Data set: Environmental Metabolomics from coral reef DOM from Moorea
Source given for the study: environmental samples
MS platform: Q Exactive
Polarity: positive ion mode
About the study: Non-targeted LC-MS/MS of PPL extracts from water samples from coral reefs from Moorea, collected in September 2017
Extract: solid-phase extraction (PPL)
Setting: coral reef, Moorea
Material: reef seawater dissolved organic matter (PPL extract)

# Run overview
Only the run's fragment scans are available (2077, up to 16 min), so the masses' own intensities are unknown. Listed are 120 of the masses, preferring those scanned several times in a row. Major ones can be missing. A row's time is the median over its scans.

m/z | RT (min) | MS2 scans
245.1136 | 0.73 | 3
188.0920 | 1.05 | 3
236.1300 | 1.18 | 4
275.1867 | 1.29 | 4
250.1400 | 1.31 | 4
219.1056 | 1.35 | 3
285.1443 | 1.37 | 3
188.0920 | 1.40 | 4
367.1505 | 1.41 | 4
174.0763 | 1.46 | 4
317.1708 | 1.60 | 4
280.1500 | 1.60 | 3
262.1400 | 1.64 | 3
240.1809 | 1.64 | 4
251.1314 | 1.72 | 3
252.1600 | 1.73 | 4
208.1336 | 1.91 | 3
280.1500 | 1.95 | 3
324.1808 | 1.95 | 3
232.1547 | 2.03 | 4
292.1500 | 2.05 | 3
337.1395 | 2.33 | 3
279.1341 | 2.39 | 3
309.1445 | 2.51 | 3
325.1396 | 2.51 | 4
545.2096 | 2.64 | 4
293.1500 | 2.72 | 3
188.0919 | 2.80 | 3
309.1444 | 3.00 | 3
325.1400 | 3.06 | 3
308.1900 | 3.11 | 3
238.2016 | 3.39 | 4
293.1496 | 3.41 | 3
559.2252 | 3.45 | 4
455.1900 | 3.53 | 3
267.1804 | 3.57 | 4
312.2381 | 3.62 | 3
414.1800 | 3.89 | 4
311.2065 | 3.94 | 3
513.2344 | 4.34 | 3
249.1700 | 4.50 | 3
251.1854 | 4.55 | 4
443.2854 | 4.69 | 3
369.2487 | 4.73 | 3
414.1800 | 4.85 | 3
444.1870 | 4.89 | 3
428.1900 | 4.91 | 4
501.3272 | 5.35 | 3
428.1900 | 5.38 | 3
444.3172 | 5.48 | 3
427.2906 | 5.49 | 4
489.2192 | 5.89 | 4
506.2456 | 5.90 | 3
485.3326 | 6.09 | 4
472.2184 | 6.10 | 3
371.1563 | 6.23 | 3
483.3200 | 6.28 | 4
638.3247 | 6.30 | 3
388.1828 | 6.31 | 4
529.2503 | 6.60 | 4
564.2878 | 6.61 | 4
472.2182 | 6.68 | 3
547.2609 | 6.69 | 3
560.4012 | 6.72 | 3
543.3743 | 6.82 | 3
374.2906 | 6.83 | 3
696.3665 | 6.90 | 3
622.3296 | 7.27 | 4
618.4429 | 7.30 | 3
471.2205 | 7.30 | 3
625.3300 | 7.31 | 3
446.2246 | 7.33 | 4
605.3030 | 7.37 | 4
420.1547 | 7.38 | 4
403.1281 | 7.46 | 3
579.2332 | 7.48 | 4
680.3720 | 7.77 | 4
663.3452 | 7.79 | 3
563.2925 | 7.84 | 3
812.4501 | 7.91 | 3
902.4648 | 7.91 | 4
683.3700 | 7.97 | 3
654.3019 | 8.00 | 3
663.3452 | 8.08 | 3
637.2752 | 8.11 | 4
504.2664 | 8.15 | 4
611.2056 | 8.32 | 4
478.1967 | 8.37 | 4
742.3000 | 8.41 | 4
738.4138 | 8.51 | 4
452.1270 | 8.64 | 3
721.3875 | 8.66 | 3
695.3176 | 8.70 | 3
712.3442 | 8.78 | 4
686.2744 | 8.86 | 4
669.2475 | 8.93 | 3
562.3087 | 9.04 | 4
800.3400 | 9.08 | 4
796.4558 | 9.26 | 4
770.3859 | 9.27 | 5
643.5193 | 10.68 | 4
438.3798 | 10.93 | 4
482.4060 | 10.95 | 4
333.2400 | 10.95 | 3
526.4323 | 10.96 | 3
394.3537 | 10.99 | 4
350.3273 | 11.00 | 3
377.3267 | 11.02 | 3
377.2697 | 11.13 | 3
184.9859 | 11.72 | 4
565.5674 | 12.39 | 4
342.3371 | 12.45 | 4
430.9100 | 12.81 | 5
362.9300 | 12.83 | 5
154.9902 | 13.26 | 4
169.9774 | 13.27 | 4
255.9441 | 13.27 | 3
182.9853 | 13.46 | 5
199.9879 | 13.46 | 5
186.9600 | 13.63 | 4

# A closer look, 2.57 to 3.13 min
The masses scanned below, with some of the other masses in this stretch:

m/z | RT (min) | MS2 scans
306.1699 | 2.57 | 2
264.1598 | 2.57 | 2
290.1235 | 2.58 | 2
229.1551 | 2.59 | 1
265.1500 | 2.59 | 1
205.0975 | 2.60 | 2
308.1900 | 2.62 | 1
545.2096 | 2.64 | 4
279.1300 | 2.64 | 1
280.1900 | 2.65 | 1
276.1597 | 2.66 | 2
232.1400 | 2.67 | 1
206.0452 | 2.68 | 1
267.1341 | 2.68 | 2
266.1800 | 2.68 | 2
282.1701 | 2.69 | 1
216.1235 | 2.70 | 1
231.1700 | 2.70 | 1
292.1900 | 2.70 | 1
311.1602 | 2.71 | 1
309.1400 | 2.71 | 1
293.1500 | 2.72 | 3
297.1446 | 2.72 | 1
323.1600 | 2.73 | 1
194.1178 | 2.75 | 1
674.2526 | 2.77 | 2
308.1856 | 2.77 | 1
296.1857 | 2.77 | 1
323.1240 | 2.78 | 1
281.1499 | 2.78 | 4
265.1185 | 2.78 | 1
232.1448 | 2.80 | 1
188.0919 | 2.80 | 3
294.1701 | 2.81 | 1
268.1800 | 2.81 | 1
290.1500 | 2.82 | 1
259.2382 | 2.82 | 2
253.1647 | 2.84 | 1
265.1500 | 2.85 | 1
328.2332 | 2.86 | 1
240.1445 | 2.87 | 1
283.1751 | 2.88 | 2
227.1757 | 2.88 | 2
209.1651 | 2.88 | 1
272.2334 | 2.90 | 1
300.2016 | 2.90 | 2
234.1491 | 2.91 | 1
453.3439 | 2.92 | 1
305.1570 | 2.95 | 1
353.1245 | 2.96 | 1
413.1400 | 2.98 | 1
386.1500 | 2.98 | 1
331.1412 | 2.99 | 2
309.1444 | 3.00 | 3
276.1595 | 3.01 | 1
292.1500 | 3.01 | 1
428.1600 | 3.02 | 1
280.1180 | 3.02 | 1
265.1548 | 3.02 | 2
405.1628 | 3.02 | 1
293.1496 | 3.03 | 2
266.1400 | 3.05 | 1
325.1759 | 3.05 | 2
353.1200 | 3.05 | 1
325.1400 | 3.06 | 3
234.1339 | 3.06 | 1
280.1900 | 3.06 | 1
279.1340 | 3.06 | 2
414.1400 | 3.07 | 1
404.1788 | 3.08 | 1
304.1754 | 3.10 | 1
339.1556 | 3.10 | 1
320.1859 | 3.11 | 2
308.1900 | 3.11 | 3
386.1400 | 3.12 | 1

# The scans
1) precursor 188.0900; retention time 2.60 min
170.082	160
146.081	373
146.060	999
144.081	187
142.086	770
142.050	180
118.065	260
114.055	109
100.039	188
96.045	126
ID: C8H14NO4+; most likely C8H13NO4 as [M+H]+. No structure assigned. (p = 0.90).
Peak formulas, by exact mass: 96.045 C5H6NO+ loss of C3H8O3; 100.039 C4H6NO2+ loss of C4H8O2; 114.055 C5H8NO2+ loss of C3H6O2; 142.050 C6H8NO3+ loss of C2H6O; 142.086 C7H12NO2+ loss of CH2O2; 146.081 C6H12NO3+ loss of C2H2O; 170.082 C8H12NO3+ loss of H2O

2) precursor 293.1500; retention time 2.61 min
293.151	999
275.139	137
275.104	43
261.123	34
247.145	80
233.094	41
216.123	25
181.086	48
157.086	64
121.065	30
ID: C15H21N2O4+; most likely C15H20N2O4 as [M+H]+. No structure assigned. (p = 0.72).
Chance of each structure for C15H20N2O4 [M+H]+: Epiderstatin, CC1CC(C)C(O)=NC1=CC(=O)CC1CC(=O)N=C(O)C1: 0.31; Bripiodionen, CC(C)C1OC(=C2C(=O)C(CC(N)=O)N=C2O)C=CC1C: 0.06; none of these: 0.63
Peak formulas, by exact mass: 121.065 C8H9O+ loss of C7H12N2O3; 157.086 C8H13O3+ loss of C7H8N2O; 181.086 C10H13O3+ loss of C5H8N2O; 216.123 C10H18NO4+ loss of C5H3N; 247.145 C14H19N2O2+ loss of CH2O2; 261.123 C14H17N2O3+ loss of CH4O; 275.139 C15H19N2O3+ loss of H2O; 293.151 C15H21N2O4+ precursor

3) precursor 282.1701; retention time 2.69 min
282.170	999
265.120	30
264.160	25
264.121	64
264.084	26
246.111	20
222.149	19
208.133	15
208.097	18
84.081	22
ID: C15H24NO4+; most likely C15H23NO4 as [M+H]+. No structure assigned.

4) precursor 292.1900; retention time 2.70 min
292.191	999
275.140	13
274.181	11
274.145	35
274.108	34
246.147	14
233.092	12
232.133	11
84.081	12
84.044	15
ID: Tentative composition C17H26NO3+.

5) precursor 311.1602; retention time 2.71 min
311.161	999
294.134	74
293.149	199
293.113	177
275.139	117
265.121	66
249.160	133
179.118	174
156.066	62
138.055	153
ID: Tentative composition C15H23N2O5+. (p = 0.65).
Peak formulas, by exact mass: 138.055 C7H8NO2+ loss of C8H15NO3; 156.066 C7H10NO3+ loss of C8H13NO2; 179.118 C10H15N2O+ loss of C5H8O4; 249.160 C14H21N2O2+ loss of CH2O3; 275.139 C15H19N2O3+ loss of 2 H2O; 293.149 C15H21N2O4+ loss of H2O; 294.134 C15H20NO5+ loss of NH3; 311.161 C15H23N2O5+ precursor

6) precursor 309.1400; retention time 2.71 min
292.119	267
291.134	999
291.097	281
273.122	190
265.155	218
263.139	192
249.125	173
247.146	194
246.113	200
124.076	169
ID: Reads as metal adduct ion. (p = 0.69)

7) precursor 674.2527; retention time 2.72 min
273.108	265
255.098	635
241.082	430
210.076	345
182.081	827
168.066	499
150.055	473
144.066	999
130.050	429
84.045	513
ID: C27H40N5O15+; most likely C27H39N5O15 as [M+H]+. No structure assigned. (p = 0.75).
Peak formulas, by exact mass: 84.045 C4H6NO+; 130.050 C5H8NO3+; 144.066 C6H10NO3+; 150.055 C8H8NO2+; 168.066 C8H10NO3+; 182.081 C9H12NO3+; 210.076 C10H12NO4+; 241.082 C10H13N2O5+; 255.098 C11H15N2O5+; 273.108 C11H17N2O6+

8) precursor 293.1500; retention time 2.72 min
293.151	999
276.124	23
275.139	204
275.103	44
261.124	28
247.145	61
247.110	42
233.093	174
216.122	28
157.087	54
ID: Composition C15H21N2O4+; not identified further. (p = 0.99).
Peak formulas, by exact mass: 157.087 C8H13O3+ loss of C7H8N2O; 233.093 C12H13N2O3+ loss of C3H8O; 247.145 C14H19N2O2+ loss of CH2O2; 261.124 C14H17N2O3+ loss of CH4O; 275.139 C15H19N2O3+ loss of H2O; 276.124 C15H18NO4+ loss of NH3; 293.151 C15H21N2O4+ precursor

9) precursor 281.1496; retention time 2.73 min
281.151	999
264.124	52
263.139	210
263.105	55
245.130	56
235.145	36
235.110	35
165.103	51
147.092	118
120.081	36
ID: Composition C14H21N2O4+; not identified further. (p = 0.94).
Peak formulas, by exact mass: 120.081 C8H10N+ loss of C6H11NO4; 147.092 C9H11N2+ loss of C5H10O4; 165.103 C9H13N2O+ loss of C5H8O3; 235.145 C13H19N2O2+ loss of CH2O2; 263.139 C14H19N2O3+ loss of H2O; 264.124 C14H18NO4+ loss of NH3; 281.151 C14H21N2O4+ precursor

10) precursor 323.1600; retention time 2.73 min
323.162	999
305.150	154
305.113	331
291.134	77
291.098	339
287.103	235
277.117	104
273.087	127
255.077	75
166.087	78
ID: Tentative composition C16H23N2O5+. This scan alone may not settle the call.

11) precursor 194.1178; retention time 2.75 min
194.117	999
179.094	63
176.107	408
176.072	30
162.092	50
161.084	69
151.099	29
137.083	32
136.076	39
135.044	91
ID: C11H16NO2+; most likely C11H15NO2 as [M+H]+. No structure assigned. (p = 0.85).
Peak formulas, by exact mass: 135.044 C8H7O2+ loss of C3H9N; 136.076 C8H10NO+ loss of C3H6O; 161.084 C10H11NO+•; 162.092 C10H12NO+ loss of CH4O; 176.107 C11H14NO+ loss of H2O; 179.094 C10H13NO2+•; 194.117 C11H16NO2+ precursor

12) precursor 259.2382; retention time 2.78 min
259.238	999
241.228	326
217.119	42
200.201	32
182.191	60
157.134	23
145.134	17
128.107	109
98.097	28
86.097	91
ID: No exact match. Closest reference: a known compound, CC(=O)NCCCCCNC(C)CO ([M+H]+ 203.1754), shifted by +56.0626 (+C4H8). Formula C14H30N2O2, [M+H]+. The formula is firmer than the structure.
Peak formulas, by exact mass: 86.097 C5H12N+ loss of C9H19NO2; 128.107 C7H14NO+ loss of C7H17NO; 145.134 C7H17N2O+ loss of C7H14O; 182.191 C12H24N+ loss of C2H7NO2; 200.201 C12H26NO+ loss of C2H5NO; 241.228 C14H29N2O+ loss of H2O; 259.238 C14H31N2O2+ precursor

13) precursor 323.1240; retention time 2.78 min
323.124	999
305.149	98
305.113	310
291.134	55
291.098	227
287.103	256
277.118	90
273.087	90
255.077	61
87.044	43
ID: C15H19N2O6+; most likely C15H18N2O6 as [M+H]+. No structure assigned. (p = 0.87).
Peak formulas, by exact mass: 87.044 C4H7O2+; 255.077 C14H11N2O3+; 273.087 C14H13N2O4+; 277.118 C14H17N2O4+ loss of CH2O2; 287.103 C15H15N2O4+ loss of 2 H2O; 291.098 C14H15N2O5+ loss of CH4O; 305.113 C15H17N2O5+ loss of H2O; 323.124 C15H19N2O6+ precursor

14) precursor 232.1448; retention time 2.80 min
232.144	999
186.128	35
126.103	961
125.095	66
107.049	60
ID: C13H18N3O+; most likely C13H17N3O as [M+H]+. No structure assigned. (p = 0.78).
Peak formulas, by exact mass: 107.049 C7H7O+ loss of C6H11N3; 126.103 C6H12N3+ loss of C7H6O; 232.144 C13H18N3O+ precursor

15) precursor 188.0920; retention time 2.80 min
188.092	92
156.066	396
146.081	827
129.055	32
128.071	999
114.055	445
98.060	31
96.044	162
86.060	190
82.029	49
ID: Composition C8H14NO4+; not identified further. (p = 1.00).
Peak formulas, by exact mass: 82.029 C4H4NO+ loss of C4H10O3; 86.060 C4H8NO+ loss of C4H6O3; 96.044 C5H6NO+ loss of C3H8O3; 114.055 C5H8NO2+ loss of C3H6O2; 128.071 C6H10NO2+ loss of C2H4O2; 146.081 C6H12NO3+ loss of C2H2O; 156.066 C7H10NO3+ loss of CH4O; 188.092 C8H14NO4+ precursor

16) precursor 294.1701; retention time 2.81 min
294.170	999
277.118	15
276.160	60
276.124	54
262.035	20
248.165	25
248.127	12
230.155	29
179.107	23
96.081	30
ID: Composition C16H24NO4+; not identified further. (p = 1.00).
Peak formulas, by exact mass: 96.081 C6H10N+ loss of C10H14O4; 179.107 C11H15O2+ loss of C5H9NO2; 230.155 C15H20NO+ loss of CH2O2 + H2O; 248.165 C15H22NO2+ loss of CH2O2; 276.160 C16H22NO3+ loss of H2O; 294.170 C16H24NO4+ precursor

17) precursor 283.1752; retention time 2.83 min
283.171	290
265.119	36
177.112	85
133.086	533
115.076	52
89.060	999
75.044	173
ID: C12H26O7, [M+H]+: Hexaethylene glycol or an isomer (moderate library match). OCCOCCOCCOCCOCCOCCO. Belongs to Organooxygen compounds.
Peak formulas, by exact mass: 89.060 C4H9O2+ loss of C8H18O5; 133.086 C6H13O3+ loss of C6H14O4; 177.112 C8H17O4+ loss of C4H10O3

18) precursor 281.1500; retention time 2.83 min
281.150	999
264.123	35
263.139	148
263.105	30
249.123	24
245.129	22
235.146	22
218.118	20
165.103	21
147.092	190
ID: Composition C14H21N2O4+; not identified further. (p = 0.94).
Peak formulas, by exact mass: 147.092 C9H11N2+ loss of C5H10O4; 165.103 C9H13N2O+ loss of C5H8O3; 218.118 C13H16NO2+ loss of CH5NO2; 245.129 C14H17N2O2+ loss of 2 H2O; 249.123 C13H17N2O3+ loss of CH4O; 263.139 C14H19N2O3+ loss of H2O; 264.123 C14H18NO4+ loss of NH3; 281.150 C14H21N2O4+ precursor

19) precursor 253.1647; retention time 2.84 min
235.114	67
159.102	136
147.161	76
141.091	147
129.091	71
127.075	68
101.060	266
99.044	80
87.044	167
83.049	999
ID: C11H25O6+; most likely C11H24O6 as [M+H]+. No structure assigned. (p = 0.97).
Peak formulas, by exact mass: 83.049 C5H7O+; 87.044 C4H7O2+; 99.044 C5H7O2+; 101.060 C5H9O2+; 127.075 C7H11O2+; 129.091 C7H13O2+; 141.091 C8H13O2+; 159.102 C8H15O3+

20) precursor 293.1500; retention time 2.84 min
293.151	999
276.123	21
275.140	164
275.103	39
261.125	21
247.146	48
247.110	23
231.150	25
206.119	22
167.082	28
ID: Composition C15H21N2O4+; not identified further. (p = 0.99).
Peak formulas, by exact mass: 167.082 C8H11N2O2+ loss of C7H10O2; 231.150 C14H19N2O+ loss of CH2O3; 275.140 C15H19N2O3+ loss of H2O; 276.123 C15H18NO4+ loss of NH3; 293.151 C15H21N2O4+ precursor

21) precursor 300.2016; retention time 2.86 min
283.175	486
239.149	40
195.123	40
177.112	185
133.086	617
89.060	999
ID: Comes out with scan 17, and together they fit one molecule, C12H26O7, as [M+H]+ there and [M+NH4]+ here. Best structure, with high confidence: Hexaethylene glycol, OCCOCCOCCOCCOCCOCCO (C12H26O7, [M+NH4]+). (p = 0.95). Likely class: Organooxygen compounds.
Chance of each structure for C12H26O7 [M+NH4]+: Hexaethylene glycol, OCCOCCOCCOCCOCCOCCO: 0.95; none of these: 0.05
Peak formulas, by exact mass: 89.060 C4H9O2+ (*CCOCCO); 133.086 C6H13O3+ (*CCOCCOCCO); 283.175 C12H27O7+ loss of NH3

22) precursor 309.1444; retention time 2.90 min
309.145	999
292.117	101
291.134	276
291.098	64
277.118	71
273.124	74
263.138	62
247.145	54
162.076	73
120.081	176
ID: C15H21N2O5+; most likely C15H20N2O5 as [M+H]+. No structure assigned. (p = 0.81).
Peak formulas, by exact mass: 120.081 C8H10N+ loss of C7H11NO5; 162.076 C6H12NO4+ loss of C9H9NO; 247.145 C14H19N2O2+ loss of CH2O3; 263.138 C14H19N2O3+ loss of CH2O2; 273.124 C15H17N2O3+ loss of 2 H2O; 277.118 C14H17N2O4+ loss of CH4O; 291.134 C15H19N2O4+ loss of H2O; 309.145 C15H21N2O5+ precursor

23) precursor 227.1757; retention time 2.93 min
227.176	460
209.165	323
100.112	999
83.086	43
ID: Composition C12H23N2O2+; not identified further. (p = 1.00).
Peak formulas, by exact mass: 83.086 C6H11+ loss of C6H12N2O2; 100.112 C6H14N+ loss of C6H9NO2; 209.165 C12H21N2O+ loss of H2O; 227.176 C12H23N2O2+ precursor

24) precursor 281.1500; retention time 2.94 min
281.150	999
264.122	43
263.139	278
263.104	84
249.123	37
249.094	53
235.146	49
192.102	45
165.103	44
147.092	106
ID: Composition C14H21N2O4+; not identified further. (p = 0.94).
Peak formulas, by exact mass: 147.092 C9H11N2+ loss of C5H10O4; 165.103 C9H13N2O+ loss of C5H8O3; 192.102 C11H14NO2+ loss of C3H7NO2; 249.123 C13H17N2O3+ loss of CH4O; 263.139 C14H19N2O3+ loss of H2O; 281.150 C14H21N2O4+ precursor

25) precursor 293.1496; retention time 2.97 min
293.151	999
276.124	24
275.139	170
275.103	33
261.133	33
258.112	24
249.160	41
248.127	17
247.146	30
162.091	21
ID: Composition C15H21N2O4+; not identified further. (p = 1.00).
Chance of each structure for C15H20N2O4 [M+H]+: Epiderstatin, CC1CC(C)C(O)=NC1=CC(=O)CC1CC(=O)N=C(O)C1: 0.11; none of these: 0.89
Peak formulas, by exact mass: 162.091 C10H12NO+ loss of C5H9NO3; 249.160 C14H21N2O2+ loss of CO2; 258.112 C15H16NO3+ loss of H2O + NH3; 275.139 C15H19N2O3+ loss of H2O; 276.124 C15H18NO4+ loss of NH3; 293.151 C15H21N2O4+ precursor

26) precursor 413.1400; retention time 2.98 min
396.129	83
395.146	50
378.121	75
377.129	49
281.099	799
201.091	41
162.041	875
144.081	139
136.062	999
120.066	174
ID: Likely N6-Threonylcarbamoyladenosine, CC(O)C(NC(=O)Nc1ncnc2c1ncn2C1OC(CO)C(O)C1O)C(=O)O or a close isomer (C15H20N6O8, [M+H]+). (p = 0.88). Likely class: Purine nucleosides.
Chance of each structure for C15H20N6O8 [M+H]+: N6-Threonylcarbamoyladenosine, CC(O)C(NC(=O)Nc1ncnc2c1ncn2C1OC(CO)C(O)C1O)C(=O)O: 0.46; CC(O)C(NC(=O)Nc1ncnc2nc[nH]c12)C(=O)OC1OC(CO)C(O)C1O: 0.03; none of these: 0.51
Peak formulas, by exact mass: 120.066 C4H10NO3+; 136.062 C5H6N5+; 144.081 C10H10N+; 162.041 C6H4N5O+; 281.099 C10H13N6O4+ loss of C5H8O4

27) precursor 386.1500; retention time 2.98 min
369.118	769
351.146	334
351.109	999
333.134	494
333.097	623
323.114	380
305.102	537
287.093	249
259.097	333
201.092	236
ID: Reads as calcium adduct ion (CaC16H28NO7+). (p = 0.64)

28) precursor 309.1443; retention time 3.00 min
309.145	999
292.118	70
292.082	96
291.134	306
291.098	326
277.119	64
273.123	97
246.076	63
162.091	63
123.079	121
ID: Composition C15H21N2O5+; not identified further. (p = 0.99).
Peak formulas, by exact mass: 162.091 C10H12NO+ loss of C5H9NO4; 246.076 C13H12NO4+; 273.123 C15H17N2O3+ loss of 2 H2O; 277.119 C14H17N2O4+ loss of CH4O; 291.134 C15H19N2O4+ loss of H2O; 292.118 C15H18NO5+ loss of NH3; 309.145 C15H21N2O5+ precursor

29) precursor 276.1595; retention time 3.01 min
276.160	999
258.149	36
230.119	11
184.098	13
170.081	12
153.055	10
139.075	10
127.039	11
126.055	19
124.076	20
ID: Composition C16H22NO3+; not identified further. (p = 0.98).
Chance of each structure for C16H21NO3 [M+H]+: Annotine, CC12CC34C5CCCN3CC=CC4(O)C1CC5OC2=O: 0.29; Annotinine, CC1CC23C4CCCN2CC2OC2C13C1CC4OC1=O: 0.17; CCCC12C3CCCN1C=CC(=O)C2C1CC3OC1=O: 0.09; CC1CC(=O)C23CCCN4CCCC42C(=O)C(O)=C3C1: 0.05; none of these: 0.40
Peak formulas, by exact mass: 124.076 C7H10NO+ loss of C9H12O2; 126.055 C6H8NO2+ loss of C10H14O; 127.039 C6H7O3+ loss of C10H15N; 139.075 C8H11O2+ loss of C8H11NO; 153.055 C8H9O3+ loss of C8H13N; 170.081 C8H12NO3+ loss of C8H10; 184.098 C9H14NO3+ loss of C7H8; 230.119 C14H16NO2+ loss of C2H6O; 258.149 C16H20NO2+ loss of H2O; 276.160 C16H22NO3+ precursor

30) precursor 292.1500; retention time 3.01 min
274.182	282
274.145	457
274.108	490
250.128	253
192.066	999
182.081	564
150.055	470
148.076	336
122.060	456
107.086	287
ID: Small ions: 122.060 C7H8NO+, 107.086 C8H11+.

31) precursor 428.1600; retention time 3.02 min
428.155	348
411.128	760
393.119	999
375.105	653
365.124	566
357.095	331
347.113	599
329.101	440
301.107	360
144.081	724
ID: Reads as metal adduct ion. This scan alone may not settle the call. (p = 0.73)

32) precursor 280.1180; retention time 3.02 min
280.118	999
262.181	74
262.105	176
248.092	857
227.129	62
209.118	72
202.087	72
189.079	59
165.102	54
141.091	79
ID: Composition C14H18NO5+; not identified further. (p = 1.00).
Peak formulas, by exact mass: 141.091 C8H13O2+ loss of C6H5NO3; 202.087 C12H12NO2+ loss of C2H6O3; 209.118 C12H17O3+ loss of C2HNO2; 248.092 C13H14NO4+ loss of CH4O; 280.118 C14H18NO5+ precursor

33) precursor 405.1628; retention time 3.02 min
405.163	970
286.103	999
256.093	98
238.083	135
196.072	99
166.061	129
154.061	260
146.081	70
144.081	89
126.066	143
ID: Small ions: 154.061 C6H8N3O2+, 146.081 C6H12NO3+, 144.081 C10H10N+, 126.066 C5H8N3O+. Formula candidates: C15H25N4O9+, score 0.09.

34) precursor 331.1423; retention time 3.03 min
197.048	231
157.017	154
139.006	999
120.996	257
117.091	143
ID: C12H27O8S+; most likely C12H26O8S as [M+H]+. No structure assigned. (p = 0.91).
Chance of each structure for C12H26O8S [M+H]+: CC(O)COC(C)COC(C)COCC(O)CS(=O)(=O)O (in silico): 0.06; CC(CO)OCC(C)OCC(C)OCC(O)CS(=O)(=O)O (in silico): 0.06; none of these: 0.88
Peak formulas, by exact mass: 117.091 C6H13O2+; 120.996 C3H5O3S+; 139.006 C3H7O4S+ loss of C9H20O4; 157.017 C3H9O5S+ loss of C9H18O3; 197.048 C6H13O5S+ loss of C6H14O3

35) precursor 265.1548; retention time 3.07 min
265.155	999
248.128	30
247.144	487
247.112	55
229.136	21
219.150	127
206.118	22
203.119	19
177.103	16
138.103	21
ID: Composition C14H21N2O3+; not identified further. (p = 1.00).
Peak formulas, by exact mass: 206.118 C12H16NO2+ loss of C2H5NO; 219.150 C13H19N2O+ loss of CH2O2; 247.144 C14H19N2O2+ loss of H2O; 248.128 C14H18NO3+ loss of NH3; 265.155 C14H21N2O3+ precursor

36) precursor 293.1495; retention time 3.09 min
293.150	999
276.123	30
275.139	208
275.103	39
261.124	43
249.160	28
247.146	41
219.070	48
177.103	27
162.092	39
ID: Composition C15H21N2O4+; not identified further. Possibly formed in the source. (p = 1.00).
Peak formulas, by exact mass: 162.092 C10H12NO+ loss of C5H9NO3; 177.103 C10H13N2O+ loss of C5H8O3; 249.160 C14H21N2O2+ loss of CO2; 261.124 C14H17N2O3+ loss of CH4O; 275.139 C15H19N2O3+ loss of H2O; 276.123 C15H18NO4+ loss of NH3; 293.150 C15H21N2O4+ precursor

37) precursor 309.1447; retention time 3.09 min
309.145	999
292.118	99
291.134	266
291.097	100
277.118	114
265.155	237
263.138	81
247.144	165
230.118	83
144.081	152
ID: Composition C15H21N2O5+; not identified further. (p = 1.00).
Peak formulas, by exact mass: 144.081 C10H10N+ loss of C5H11NO5; 230.118 C14H16NO2+ loss of CH5NO3; 247.144 C14H19N2O2+ loss of CH2O3; 265.155 C14H21N2O3+ loss of CO2; 277.118 C14H17N2O4+ loss of CH4O; 291.134 C15H19N2O4+ loss of H2O; 292.118 C15H18NO5+ loss of NH3; 309.145 C15H21N2O5+ precursor

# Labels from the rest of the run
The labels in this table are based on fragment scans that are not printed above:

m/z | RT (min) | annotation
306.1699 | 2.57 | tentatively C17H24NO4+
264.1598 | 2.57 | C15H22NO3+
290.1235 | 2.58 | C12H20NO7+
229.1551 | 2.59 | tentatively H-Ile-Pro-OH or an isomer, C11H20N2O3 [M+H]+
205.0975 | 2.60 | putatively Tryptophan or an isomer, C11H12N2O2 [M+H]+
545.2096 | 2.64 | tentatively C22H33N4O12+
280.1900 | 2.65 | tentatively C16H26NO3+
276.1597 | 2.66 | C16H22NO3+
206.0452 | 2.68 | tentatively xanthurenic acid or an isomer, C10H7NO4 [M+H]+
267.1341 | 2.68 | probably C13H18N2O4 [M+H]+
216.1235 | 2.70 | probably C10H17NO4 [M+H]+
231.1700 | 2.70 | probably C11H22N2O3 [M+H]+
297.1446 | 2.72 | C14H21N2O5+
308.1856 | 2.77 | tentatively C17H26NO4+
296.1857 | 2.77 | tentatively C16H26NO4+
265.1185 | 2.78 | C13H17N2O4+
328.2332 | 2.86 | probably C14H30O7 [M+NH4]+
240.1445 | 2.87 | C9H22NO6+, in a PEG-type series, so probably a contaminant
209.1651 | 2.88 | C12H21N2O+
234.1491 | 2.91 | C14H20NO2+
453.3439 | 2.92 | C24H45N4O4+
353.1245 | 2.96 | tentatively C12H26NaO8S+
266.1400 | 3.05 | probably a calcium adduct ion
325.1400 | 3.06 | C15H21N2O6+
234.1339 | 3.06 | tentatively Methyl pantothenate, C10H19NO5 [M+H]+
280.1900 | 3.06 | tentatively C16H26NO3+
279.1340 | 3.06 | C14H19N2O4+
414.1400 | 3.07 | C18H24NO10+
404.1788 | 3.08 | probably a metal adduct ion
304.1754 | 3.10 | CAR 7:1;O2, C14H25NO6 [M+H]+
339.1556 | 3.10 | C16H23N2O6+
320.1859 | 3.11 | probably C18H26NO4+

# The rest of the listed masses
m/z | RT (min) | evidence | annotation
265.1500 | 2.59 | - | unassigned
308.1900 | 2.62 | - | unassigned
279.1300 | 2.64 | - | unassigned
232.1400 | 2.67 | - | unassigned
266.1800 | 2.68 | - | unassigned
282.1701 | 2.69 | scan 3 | probably C15H23NO4 [M+H]+
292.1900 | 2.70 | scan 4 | tentatively C17H26NO3+
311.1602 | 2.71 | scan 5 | tentatively C15H23N2O5+
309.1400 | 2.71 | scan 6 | probably a metal adduct ion
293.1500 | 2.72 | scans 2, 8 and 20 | probably C15H20N2O4 [M+H]+
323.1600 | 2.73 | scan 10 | tentatively C16H23N2O5+
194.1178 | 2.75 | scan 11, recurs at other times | probably C11H15NO2 [M+H]+ (perhaps background, or a peak's tail)
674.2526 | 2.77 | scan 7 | probably C27H39N5O15 [M+H]+
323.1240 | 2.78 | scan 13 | probably C15H18N2O6 [M+H]+
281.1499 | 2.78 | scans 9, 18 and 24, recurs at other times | C14H21N2O4+ (perhaps background, or a peak's tail)
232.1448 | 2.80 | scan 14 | probably C13H17N3O [M+H]+
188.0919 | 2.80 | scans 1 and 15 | probably C8H13NO4 [M+H]+
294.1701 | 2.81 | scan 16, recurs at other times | C16H24NO4+ (perhaps background, or a peak's tail)
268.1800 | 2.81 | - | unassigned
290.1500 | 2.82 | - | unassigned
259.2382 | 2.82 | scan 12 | probably C14H30N2O2 [M+H]+
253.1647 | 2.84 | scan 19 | probably C11H24O6 [M+H]+
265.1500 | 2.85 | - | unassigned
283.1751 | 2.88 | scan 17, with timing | probably [M+H]+ of the molecule that gives 300.2016 (Hexaethylene glycol), usually a lab contaminant
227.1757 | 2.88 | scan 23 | C12H23N2O2+
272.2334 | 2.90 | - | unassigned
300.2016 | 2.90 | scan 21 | Hexaethylene glycol, C12H26O7 [M+NH4]+, usually a lab contaminant
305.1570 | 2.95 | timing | probably [M+Na]+ of the molecule that gives 300.2016 (Hexaethylene glycol), usually a lab contaminant
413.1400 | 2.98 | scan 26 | likely N6-Threonylcarbamoyladenosine or an isomer, C15H20N6O8 [M+H]+
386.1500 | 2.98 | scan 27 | probably a calcium adduct ion
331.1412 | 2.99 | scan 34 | probably C12H26O8S [M+H]+
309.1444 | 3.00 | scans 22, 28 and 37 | probably C15H20N2O5 [M+H]+
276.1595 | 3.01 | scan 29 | C16H22NO3+
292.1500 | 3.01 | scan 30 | unassigned
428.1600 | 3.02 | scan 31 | probably a metal adduct ion
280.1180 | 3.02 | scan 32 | C14H18NO5+
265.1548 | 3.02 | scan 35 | C14H21N2O3+
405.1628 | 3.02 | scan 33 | unassigned
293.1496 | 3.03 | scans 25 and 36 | C15H21N2O4+
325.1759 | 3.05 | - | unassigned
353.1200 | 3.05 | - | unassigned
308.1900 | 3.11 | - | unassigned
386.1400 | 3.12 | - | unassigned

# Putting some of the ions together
- At 2.90 min, 3 masses probably come from one molecule, Hexaethylene glycol (C12H26O7), usually a lab contaminant: 300.2016 [M+NH4]+, 283.1751 [M+H]+ and 305.1570 [M+Na]+.